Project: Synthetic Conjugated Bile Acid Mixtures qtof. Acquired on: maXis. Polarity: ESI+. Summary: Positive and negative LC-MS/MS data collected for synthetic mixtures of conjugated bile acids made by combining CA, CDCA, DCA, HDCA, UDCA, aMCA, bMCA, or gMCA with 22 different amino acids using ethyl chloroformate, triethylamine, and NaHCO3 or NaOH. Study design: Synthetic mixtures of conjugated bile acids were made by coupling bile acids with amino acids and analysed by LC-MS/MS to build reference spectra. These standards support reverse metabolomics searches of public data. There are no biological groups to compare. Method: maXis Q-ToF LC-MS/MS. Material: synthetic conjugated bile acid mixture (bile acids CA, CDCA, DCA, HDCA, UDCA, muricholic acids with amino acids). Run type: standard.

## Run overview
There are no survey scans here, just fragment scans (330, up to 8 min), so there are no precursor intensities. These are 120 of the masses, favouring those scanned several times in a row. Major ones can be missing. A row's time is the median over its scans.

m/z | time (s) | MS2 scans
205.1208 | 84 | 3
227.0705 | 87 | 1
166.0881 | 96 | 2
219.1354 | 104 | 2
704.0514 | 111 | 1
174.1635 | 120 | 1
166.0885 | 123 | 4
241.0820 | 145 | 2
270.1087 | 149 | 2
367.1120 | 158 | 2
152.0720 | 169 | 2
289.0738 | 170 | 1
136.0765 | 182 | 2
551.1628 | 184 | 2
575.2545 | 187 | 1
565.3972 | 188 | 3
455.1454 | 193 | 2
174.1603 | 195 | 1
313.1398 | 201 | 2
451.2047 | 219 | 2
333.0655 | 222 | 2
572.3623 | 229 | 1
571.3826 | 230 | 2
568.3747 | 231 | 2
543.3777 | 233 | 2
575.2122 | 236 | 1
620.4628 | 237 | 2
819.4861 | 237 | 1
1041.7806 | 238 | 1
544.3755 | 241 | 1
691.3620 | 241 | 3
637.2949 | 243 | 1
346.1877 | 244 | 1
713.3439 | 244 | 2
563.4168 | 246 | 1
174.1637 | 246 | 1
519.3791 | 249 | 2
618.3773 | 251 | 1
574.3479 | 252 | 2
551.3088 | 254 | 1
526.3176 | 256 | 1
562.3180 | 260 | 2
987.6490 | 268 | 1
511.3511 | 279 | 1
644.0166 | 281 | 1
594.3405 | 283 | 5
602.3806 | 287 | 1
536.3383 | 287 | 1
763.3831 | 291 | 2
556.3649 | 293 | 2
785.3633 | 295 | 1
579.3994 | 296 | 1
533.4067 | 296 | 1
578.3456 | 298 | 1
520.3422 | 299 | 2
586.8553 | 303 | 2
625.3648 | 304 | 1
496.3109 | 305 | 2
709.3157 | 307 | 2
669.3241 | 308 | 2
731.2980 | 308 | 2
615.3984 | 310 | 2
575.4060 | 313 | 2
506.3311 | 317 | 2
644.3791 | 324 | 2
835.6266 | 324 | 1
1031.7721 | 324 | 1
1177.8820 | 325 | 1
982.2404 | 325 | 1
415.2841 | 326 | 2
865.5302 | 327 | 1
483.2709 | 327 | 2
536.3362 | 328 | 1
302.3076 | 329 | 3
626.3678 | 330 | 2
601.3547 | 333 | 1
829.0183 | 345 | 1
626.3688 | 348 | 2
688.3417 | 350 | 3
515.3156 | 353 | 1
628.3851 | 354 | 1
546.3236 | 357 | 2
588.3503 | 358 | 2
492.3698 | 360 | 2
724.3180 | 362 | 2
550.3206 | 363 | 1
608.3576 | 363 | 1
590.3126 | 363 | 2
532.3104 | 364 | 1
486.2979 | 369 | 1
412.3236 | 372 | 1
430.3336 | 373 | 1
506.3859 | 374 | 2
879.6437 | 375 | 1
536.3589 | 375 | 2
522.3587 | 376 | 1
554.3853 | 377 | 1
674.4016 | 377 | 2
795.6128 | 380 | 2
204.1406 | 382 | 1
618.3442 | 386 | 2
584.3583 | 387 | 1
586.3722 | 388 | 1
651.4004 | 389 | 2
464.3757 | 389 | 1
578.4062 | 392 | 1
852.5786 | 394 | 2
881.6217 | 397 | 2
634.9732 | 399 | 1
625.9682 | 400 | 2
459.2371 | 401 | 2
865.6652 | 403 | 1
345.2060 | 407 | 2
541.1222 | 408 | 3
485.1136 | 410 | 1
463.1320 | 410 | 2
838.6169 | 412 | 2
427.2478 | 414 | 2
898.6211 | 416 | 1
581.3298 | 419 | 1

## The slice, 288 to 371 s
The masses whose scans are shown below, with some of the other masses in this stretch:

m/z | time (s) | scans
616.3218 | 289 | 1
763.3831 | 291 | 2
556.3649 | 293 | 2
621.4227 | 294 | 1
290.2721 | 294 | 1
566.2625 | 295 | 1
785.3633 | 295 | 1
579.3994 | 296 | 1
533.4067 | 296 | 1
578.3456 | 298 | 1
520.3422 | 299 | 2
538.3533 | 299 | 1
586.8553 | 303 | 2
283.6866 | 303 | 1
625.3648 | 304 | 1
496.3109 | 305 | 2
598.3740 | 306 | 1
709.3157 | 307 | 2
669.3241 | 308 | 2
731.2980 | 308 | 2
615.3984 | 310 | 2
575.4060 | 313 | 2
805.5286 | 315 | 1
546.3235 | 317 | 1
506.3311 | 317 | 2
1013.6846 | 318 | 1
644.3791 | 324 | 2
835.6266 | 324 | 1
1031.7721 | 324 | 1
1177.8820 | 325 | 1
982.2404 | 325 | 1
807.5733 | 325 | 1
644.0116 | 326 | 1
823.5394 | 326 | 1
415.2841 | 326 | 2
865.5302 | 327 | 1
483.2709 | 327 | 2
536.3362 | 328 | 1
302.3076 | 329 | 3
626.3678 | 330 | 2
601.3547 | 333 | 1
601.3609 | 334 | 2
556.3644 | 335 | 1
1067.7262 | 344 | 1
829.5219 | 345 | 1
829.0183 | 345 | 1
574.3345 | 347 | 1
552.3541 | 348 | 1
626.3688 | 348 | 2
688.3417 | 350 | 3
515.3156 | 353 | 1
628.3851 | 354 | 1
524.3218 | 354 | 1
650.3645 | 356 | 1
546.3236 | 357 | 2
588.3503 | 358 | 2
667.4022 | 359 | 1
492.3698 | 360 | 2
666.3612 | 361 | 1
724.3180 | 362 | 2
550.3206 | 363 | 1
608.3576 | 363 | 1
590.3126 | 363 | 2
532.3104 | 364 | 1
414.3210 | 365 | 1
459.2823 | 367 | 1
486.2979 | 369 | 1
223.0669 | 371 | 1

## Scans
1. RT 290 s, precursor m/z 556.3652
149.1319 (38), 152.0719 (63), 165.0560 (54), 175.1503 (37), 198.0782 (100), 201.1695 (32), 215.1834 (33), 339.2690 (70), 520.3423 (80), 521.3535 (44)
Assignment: Likely formula C33H49NO6 ([M+H]+, ion C33H50NO6+). Estimated probability 0.75. Likely class: Steroids and steroid derivatives.
Assigned peaks:
  520.3423 C33H46NO4+
  198.0782 C9H12NO4+
  175.1503 C13H19+
  165.0560 C9H9O3+
  152.0719 C8H10NO2+
  149.1319 C11H17+

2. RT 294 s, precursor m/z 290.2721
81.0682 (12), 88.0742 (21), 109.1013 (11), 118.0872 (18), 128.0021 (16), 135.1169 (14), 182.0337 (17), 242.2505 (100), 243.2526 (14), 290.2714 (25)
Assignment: Small ions: 118.0872 C5H12NO2+. No confident formula. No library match.

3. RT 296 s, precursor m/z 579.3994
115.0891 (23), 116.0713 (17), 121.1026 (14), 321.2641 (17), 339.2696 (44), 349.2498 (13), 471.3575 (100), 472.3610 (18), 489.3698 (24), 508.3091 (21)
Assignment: Tentative composition C32H55N2O7+. A better scan would help confirm this. Estimated probability 0.69.
Assigned peaks:
  489.3698 C29H49N2O4+
  349.2498 C20H33N2O3+
  321.2641 C17H37O5+
  121.1026 C9H13+
  116.0713 C5H10NO2+

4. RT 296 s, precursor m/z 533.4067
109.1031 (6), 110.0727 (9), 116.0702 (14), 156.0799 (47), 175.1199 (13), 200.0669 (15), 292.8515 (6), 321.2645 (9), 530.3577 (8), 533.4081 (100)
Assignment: Small ions: 116.0702 C5H10NO2+, 109.1031 C8H13+. No confident formula. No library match.

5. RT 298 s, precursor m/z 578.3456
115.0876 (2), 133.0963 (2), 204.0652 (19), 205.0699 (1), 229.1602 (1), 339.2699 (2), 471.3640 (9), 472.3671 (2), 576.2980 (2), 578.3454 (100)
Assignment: Appears at about the same time as scan 1, and together they fit one molecule, C33H49NO6, as [M+H]+ there and [M+Na]+ here. [M+Na]+ of C33H49NO6; probably Tyr-CDCA, CC(CCC(=O)NC(Cc1ccc(O)cc1)C(=O)O)C1CCC2C3C(O)CC4CC(O)CCC4(C)C3CCC12C or a near isomer. Estimated probability 0.79. Likely class: Steroids and steroid derivatives. A better scan would help confirm this.
Candidates for C33H49NO6 [M+Na]+, with the chance of each:
  Tyr-CDCA, CC(CCC(=O)NC(Cc1ccc(O)cc1)C(=O)O)C1CCC2C3C(O)CC4CC(O)CCC4(C)C3CCC12C (0.11)
  Tyr-HDCA, CC(CCC(=O)NC(Cc1ccc(O)cc1)C(=O)O)C1CCC2C3CC(O)C4CC(O)CCC4(C)C3CCC12C (in silico) (0.04)
  none of these (0.85)
Assigned peaks:
  578.3454 precursor
  471.3640 C32H48NaO+
  229.1602 C16H21O+

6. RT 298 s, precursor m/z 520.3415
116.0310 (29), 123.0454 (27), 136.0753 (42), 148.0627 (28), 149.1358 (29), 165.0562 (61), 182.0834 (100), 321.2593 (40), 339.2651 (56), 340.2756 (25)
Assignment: Tentative composition C33H46NO4+. Estimated probability 0.59.
Assigned peaks:
  321.2593 C24H33+
  182.0834 C9H12NO3+
  165.0562 C9H9O3+
  148.0627 C5H10NO4+
  136.0753 C8H10NO+
  123.0454 C7H7O2+

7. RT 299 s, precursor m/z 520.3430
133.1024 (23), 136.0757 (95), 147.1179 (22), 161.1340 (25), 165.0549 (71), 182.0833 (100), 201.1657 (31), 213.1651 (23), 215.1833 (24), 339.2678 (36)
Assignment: Ion formula C33H46NO4+; adduct and structure open. Estimated probability 0.97. Likely class: Steroids and steroid derivatives.
Assigned peaks:
  213.1651 C16H21+
  201.1657 C15H21+
  182.0833 C9H12NO3+
  165.0549 C9H9O3+
  161.1340 C12H17+
  147.1179 C11H15+
  136.0757 C8H10NO+
  133.1024 C10H13+

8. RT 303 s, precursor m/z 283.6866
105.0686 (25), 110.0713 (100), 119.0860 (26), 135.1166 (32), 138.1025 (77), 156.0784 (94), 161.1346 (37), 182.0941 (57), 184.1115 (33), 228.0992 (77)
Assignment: No confident formula. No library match.

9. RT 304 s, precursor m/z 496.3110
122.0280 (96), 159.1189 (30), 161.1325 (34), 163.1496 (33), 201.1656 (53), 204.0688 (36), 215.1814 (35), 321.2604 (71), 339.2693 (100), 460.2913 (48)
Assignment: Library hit: Cys-UDCA; C27H45NO5S; [M+H]+; CC(CCC(=O)NC(CS)C(=O)O)C1CCC2C3C(O)CC4CC(O)CCC4(C)C3CCC12C. The isomer Cys-HDCA (CC(CCC(=O)NC(CS)C(=O)O)C1CCC2C3CC(O)C4CC(O)CCC4(C)C3CCC12C) fits about as well.
Assigned peaks:
  460.2913 C27H42NO3S+
  215.1814 C16H23+
  201.1656 C15H21+
  163.1496 C12H19+
  161.1325 C12H17+
  159.1189 C12H15+
  122.0280 C3H8NO2S+

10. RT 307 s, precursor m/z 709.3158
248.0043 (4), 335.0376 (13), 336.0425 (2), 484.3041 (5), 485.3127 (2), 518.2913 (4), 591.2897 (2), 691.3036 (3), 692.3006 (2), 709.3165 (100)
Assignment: Neutral losses: H2O to 691.3036. Tentative formulas, best first: C32H50N2NaO14+, score 0.25; C35H49O15+, score 0.15. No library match.

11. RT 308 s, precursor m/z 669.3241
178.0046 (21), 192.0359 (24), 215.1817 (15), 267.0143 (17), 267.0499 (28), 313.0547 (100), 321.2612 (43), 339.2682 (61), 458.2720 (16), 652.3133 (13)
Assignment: No confident formula. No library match.

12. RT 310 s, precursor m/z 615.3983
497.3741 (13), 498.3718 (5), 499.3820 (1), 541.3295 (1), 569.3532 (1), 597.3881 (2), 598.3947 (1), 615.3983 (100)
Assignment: Tentative composition C33H56N2NaO7+. Estimated probability 0.58.
Assigned peaks:
  615.3983 precursor
  597.3881 C33H54N2NaO6+
  541.3295 C29H46N2NaO6+

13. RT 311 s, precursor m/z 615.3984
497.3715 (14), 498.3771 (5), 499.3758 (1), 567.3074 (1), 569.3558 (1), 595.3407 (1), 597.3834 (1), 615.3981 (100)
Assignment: Tentative composition C33H56N2NaO7+. Estimated probability 0.58.
Assigned peaks:
  615.3981 precursor
  569.3558 C31H50N2NaO6+

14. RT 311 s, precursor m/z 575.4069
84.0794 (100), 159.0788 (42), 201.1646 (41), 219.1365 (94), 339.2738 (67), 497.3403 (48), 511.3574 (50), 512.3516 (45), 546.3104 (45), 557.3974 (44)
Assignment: Neutral losses: H2O to 557.3974. No confident formula. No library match.

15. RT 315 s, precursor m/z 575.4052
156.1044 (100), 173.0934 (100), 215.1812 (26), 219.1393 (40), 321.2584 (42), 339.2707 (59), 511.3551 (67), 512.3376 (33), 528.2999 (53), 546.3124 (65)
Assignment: Small ions: 156.1044 C8H14NO2+. Tentative formulas, best first: C33H55N2O6+, score 0.09. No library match.

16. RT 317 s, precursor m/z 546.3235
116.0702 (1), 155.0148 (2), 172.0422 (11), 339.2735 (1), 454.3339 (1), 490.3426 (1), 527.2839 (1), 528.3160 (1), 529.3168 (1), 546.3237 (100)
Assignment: [M+Na]+ of C29H49NO5S; probably Met-CDCA, CSCCC(NC(=O)CCC(C)C1CCC2C3C(O)CC4CC(O)CCC4(C)C3CCC12C)C(=O)O or a near isomer. Estimated probability 0.75. Likely class: Steroids and steroid derivatives.
Assigned peaks:
  546.3237 precursor
  528.3160 C29H47NNaO4S+
  116.0702 C5H10NO2+

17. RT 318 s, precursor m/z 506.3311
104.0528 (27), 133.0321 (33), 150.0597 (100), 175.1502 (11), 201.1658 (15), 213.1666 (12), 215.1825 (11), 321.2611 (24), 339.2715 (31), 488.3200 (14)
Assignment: Ion formula C29H48NO4S+; adduct and structure open. Estimated probability 1.00. Likely class: Steroids and steroid derivatives.
Assigned peaks:
  488.3200 C29H46NO3S+
  201.1658 C15H21+
  175.1502 C13H19+
  150.0597 C5H12NO2S+
  133.0321 C5H9O2S+
  104.0528 C4H10NS+

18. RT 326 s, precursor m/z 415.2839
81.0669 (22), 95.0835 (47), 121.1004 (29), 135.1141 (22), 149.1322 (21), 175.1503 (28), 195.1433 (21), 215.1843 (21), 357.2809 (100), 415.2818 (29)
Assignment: Tentative composition C24H40NaO4+. Estimated probability 0.84. Likely class: Steroids and steroid derivatives.
Candidates for C24H40O4 [M+Na]+, with the chance of each:
  Hyodeoxycholic acid, CC(CCC(=O)O)C1CCC2C3CC(O)C4CC(O)CCC4(C)C3CCC12C (0.11)
  Deoxycholic acid, CC(CCC(=O)O)C1CCC2C3CCC4CC(O)CCC4(C)C3CC(O)C12C (0.03)
  none of these (0.86)
Assigned peaks:
  415.2818 precursor
  175.1503 C13H19+

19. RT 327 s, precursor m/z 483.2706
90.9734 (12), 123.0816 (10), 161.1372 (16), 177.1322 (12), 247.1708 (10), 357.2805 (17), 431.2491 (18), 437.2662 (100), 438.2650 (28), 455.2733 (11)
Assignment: Neutral losses: CH2O2 to 437.2662. Tentative formulas, best first: C28H39N2O3S+, score 0.17. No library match.

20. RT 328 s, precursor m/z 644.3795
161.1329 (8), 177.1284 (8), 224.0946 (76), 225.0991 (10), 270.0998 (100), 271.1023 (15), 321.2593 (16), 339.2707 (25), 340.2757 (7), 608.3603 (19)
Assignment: Formula C36H53NO9 ([M+H]+), rings plus double bonds: 11. No structure assigned.
Assigned peaks:
  608.3603 C36H50NO7+
  321.2593 C24H33+
  270.0998 C12H16NO6+
  224.0946 C11H14NO4+
  177.1284 C12H17O+
  161.1329 C12H17+

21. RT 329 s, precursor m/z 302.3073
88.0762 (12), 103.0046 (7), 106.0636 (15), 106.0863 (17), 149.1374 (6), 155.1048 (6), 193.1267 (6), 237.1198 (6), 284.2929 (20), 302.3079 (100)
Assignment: Tentative composition C18H40NO2+. A better scan would help confirm this.

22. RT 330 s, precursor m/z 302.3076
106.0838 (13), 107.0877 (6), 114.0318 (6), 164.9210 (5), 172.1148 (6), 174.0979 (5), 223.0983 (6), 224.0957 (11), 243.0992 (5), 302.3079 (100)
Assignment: Tentative composition C18H40NO2+. A better scan would help confirm this.

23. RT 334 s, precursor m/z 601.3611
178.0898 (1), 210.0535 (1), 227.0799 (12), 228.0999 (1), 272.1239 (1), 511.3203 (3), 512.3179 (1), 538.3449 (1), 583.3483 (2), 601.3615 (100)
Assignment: Tentative composition C35H50N2NaO5+. Estimated probability 0.56.
Assigned peaks:
  601.3615 precursor
  583.3483 C35H48N2NaO4+
  228.0999 C12H15NNaO2+
  227.0799 C11H12N2NaO2+
  210.0535 C11H9NNaO2+

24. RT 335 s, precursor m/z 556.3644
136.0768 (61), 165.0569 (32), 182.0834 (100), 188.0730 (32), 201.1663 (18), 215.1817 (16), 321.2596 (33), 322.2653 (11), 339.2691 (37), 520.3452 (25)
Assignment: [M+H]+ of C33H49NO6; probably Tyr-DCA, CC(CCC(=O)NC(Cc1ccc(O)cc1)C(=O)O)C1CCC2C3CCC4CC(O)CCC4(C)C3CC(O)C12C or a near isomer. Estimated probability 0.89.
Candidates for C33H49NO6 [M+H]+, with the chance of each:
  Tyr-DCA, CC(CCC(=O)NC(Cc1ccc(O)cc1)C(=O)O)C1CCC2C3CCC4CC(O)CCC4(C)C3CC(O)C12C (0.34)
  Tyr-CDCA, CC(CCC(=O)NC(Cc1ccc(O)cc1)C(=O)O)C1CCC2C3C(O)CC4CC(O)CCC4(C)C3CCC12C (0.05)
  none of these (0.61)
Assigned peaks:
  520.3452 C33H46NO4+
  321.2596 C24H33+
  215.1817 C16H23+
  201.1663 C15H21+
  188.0730 C11H10NO2+
  182.0834 C9H12NO3+
  165.0569 C9H9O3+
  136.0768 C8H10NO+

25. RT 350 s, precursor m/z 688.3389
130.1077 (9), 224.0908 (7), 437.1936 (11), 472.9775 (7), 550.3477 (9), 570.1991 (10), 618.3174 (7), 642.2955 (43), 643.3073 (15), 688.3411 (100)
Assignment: Neutral losses: C2H6O to 642.2955. No confident formula. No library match.

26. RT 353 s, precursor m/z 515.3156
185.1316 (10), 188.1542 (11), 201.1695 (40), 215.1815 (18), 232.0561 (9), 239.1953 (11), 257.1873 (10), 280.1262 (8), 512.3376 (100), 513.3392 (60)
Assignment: No confident formula. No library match.

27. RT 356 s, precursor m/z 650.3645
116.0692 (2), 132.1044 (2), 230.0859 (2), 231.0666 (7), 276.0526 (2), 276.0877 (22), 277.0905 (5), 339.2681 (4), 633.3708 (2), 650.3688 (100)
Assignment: Small ions: 132.1044 C6H14NO2+. No confident formula. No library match.

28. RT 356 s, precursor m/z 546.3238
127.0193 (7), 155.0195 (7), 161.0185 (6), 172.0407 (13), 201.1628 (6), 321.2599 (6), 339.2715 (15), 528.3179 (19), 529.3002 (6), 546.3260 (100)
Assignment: Tentative composition C29H49NNaO5S+. Estimated probability 0.52.
Assigned peaks:
  546.3260 precursor
  529.3002 C29H46NaO5S+
  528.3179 C29H47NNaO4S+

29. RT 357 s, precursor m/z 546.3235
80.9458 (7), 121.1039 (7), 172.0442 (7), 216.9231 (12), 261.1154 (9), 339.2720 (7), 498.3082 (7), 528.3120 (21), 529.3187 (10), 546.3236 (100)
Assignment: [M+Na]+ of C29H49NO5S; probably Met-CDCA, CSCCC(NC(=O)CCC(C)C1CCC2C3C(O)CC4CC(O)CCC4(C)C3CCC12C)C(=O)O or a near isomer. Estimated probability 0.70. Likely class: Steroids and steroid derivatives. A better scan would help confirm this.
Assigned peaks:
  546.3236 precursor
  528.3120 C29H47NNaO4S+
  498.3082 C28H45NNaO3S+
  172.0442 C7H10NO2S+

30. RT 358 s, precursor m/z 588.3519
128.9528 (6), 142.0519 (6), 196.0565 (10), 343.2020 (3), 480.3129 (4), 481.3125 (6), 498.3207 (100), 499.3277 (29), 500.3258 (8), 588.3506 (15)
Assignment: Likely formula C31H51NO8 ([M+Na]+, ion C31H51NNaO8+). A better scan would help confirm this. Estimated probability 0.75.
Assigned peaks:
  588.3506 precursor
  481.3125 C25H46NaO7+
  142.0519 C6H8NO3+

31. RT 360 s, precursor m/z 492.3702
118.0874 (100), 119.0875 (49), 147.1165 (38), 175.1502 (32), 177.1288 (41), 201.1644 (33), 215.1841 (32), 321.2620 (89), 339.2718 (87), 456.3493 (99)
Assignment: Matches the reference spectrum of Val-UDCA. Formula C29H49NO5, ion [M+H]+, structure C12CC(O)CCC1(C)C1CCC3(C)C(C(C)CCC(=O)NC(C(=O)O)C(C)C)CCC3C1C(O)C2. Alternative with the same formula: Val-HDCA (CC(C)C(NC(=O)CCC(C)C1CCC2C3CC(O)C4CC(O)CCC4(C)C3CCC12C)C(=O)O).
Assigned peaks:
  456.3493 C29H46NO3+
  321.2620 C17H37O5+
  201.1644 C15H21+
  177.1288 C12H17O+
  175.1502 C13H19+
  147.1165 C11H15+
  119.0875 C9H11+
  118.0874 C5H12NO2+

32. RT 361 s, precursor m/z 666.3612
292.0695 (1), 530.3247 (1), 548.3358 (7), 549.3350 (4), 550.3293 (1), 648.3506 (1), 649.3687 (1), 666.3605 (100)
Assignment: Neutral losses: H2O to 648.3506. Tentative formulas, best first: C31H57NO12P+, score 0.77; C38H52NO9+, score 0.13. Top candidate: [M+H]+ of C31H56NO12P. Assuming C31H57NO12P+: peaks explained: 648.3506 C31H55NO11P+, 548.3358 C27H51NO8P+, 292.0695 C10H14NO9+. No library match.

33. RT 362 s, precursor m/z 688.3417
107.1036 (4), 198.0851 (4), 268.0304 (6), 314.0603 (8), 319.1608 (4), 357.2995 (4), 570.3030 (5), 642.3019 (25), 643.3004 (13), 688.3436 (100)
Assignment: Neutral losses: C2H6O to 642.3019. No confident formula. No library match.

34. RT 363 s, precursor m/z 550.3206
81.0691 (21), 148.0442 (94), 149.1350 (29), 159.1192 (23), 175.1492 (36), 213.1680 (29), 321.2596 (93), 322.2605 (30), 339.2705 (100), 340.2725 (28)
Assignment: Small ions: 149.1350 C11H17+. Tentative formulas, best first: C30H48NO6S+, score 0.08. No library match.

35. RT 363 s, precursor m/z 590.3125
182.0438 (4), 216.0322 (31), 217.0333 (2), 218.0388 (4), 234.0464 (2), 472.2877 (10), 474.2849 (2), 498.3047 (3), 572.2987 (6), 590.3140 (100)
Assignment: Likely formula C30H49NO7S ([M+Na]+, ion C30H49NNaO7S+). Estimated probability 0.90. Likely class: Steroids and steroid derivatives. A better scan would help confirm this.
Assigned peaks:
  590.3140 precursor
  572.2987 C30H47NNaO6S+
  234.0464 C8H12NO5S+
  182.0438 C6H9NNaO4+

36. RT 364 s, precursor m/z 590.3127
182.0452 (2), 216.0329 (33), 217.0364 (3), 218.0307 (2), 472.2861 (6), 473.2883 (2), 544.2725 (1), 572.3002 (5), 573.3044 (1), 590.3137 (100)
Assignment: Likely formula C30H49NO7S ([M+Na]+, ion C30H49NNaO7S+). Estimated probability 0.97. Likely class: Steroids and steroid derivatives.
Assigned peaks:
  590.3137 precursor
  572.3002 C30H47NNaO6S+

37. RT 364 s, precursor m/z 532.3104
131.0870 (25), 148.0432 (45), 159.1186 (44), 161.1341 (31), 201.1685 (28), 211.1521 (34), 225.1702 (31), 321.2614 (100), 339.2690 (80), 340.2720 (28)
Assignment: Tentative composition C30H46NO5S+. Estimated probability 0.54.
Assigned peaks:
  225.1702 C14H25S+
  211.1521 C13H23S+
  201.1685 C12H25S+
  161.1341 C12H17+
  159.1186 C12H15+
  148.0432 C5H10NO2S+
  131.0870 C10H11+

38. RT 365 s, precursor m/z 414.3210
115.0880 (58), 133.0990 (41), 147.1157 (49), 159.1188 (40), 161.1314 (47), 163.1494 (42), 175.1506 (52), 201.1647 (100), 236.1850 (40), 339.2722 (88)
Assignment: Small ions: 163.1494 C12H19+, 115.0880 C5H11N2O+. No confident formula. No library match.

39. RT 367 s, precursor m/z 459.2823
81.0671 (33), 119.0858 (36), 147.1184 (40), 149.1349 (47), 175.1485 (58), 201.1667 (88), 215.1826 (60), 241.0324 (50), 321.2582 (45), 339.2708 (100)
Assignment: Small ions: 149.1349 C11H17+. No confident formula. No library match.

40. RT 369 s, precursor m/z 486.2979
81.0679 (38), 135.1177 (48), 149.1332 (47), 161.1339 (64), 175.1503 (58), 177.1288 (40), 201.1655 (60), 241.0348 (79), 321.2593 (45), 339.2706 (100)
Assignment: Small ions: 161.1339 C12H17+. No confident formula. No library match.

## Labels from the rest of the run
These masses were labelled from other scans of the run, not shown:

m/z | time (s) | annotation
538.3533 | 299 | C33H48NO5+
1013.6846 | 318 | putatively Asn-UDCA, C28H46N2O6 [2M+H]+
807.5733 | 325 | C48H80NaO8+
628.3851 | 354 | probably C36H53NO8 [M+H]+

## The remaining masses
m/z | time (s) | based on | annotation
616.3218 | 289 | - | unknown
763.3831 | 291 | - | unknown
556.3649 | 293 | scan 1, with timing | probably [M+H]+ of the molecule that gives 578.3456 (likely Tyr-CDCA or an isomer)
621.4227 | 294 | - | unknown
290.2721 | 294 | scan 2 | unknown
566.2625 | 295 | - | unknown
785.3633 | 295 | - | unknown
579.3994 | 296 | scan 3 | tentatively C32H55N2O7+
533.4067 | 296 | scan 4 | unknown
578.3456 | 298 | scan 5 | likely Tyr-CDCA or an isomer, C33H49NO6 [M+Na]+
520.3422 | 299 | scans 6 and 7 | tentatively C33H46NO4+
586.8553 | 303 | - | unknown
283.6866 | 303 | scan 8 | unknown
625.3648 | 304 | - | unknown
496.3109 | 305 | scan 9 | putatively Cys-UDCA or an isomer, C27H45NO5S [M+H]+
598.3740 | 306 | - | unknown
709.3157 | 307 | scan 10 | unknown
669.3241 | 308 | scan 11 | unknown
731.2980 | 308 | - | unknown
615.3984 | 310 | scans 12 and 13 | tentatively C33H56N2NaO7+
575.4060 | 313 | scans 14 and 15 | unknown
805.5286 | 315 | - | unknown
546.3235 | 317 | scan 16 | likely Met-CDCA or an isomer, C29H49NO5S [M+Na]+
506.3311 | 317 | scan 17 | C29H48NO4S+
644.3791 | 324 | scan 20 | probably C36H53NO9 [M+H]+
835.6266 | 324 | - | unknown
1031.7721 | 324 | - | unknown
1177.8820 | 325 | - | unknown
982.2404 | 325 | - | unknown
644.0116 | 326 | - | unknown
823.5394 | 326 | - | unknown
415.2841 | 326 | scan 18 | tentatively C24H40NaO4+
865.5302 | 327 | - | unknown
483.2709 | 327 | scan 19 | unknown
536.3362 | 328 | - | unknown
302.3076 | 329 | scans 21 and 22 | tentatively C18H40NO2+
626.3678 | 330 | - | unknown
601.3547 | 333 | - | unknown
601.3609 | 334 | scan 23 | tentatively C35H50N2NaO5+
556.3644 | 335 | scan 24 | likely Tyr-DCA or an isomer, C33H49NO6 [M+H]+
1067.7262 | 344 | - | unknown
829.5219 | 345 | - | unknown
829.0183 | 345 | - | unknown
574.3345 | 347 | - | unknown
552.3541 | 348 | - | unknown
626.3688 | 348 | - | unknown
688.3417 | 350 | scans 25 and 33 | unknown
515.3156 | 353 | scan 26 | unknown
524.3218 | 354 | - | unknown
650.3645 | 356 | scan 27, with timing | probably [M+Na]+ of the molecule that gives 628.3851 (C36H53NO8)
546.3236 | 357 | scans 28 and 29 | likely Met-CDCA or an isomer, C29H49NO5S [M+Na]+
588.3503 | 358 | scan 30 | probably C31H51NO8 [M+Na]+
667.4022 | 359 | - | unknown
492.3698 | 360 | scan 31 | putatively Val-UDCA or an isomer, C29H49NO5 [M+H]+
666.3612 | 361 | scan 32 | unknown
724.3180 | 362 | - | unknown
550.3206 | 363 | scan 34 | unknown
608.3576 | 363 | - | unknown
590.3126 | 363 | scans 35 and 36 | probably C30H49NO7S [M+Na]+
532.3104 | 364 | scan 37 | tentatively C30H46NO5S+
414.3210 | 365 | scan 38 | unknown
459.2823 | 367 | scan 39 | unknown
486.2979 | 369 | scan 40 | unknown
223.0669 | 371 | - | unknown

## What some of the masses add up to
- At 298 s, 2 masses probably come from one molecule, likely Tyr-CDCA or an isomer (C33H49NO6): 578.3456 [M+Na]+ and 556.3649 [M+H]+.
- At 354 s, 2 masses probably come from one molecule, C36H53NO8: 628.3851 [M+H]+ and 650.3645 [M+Na]+.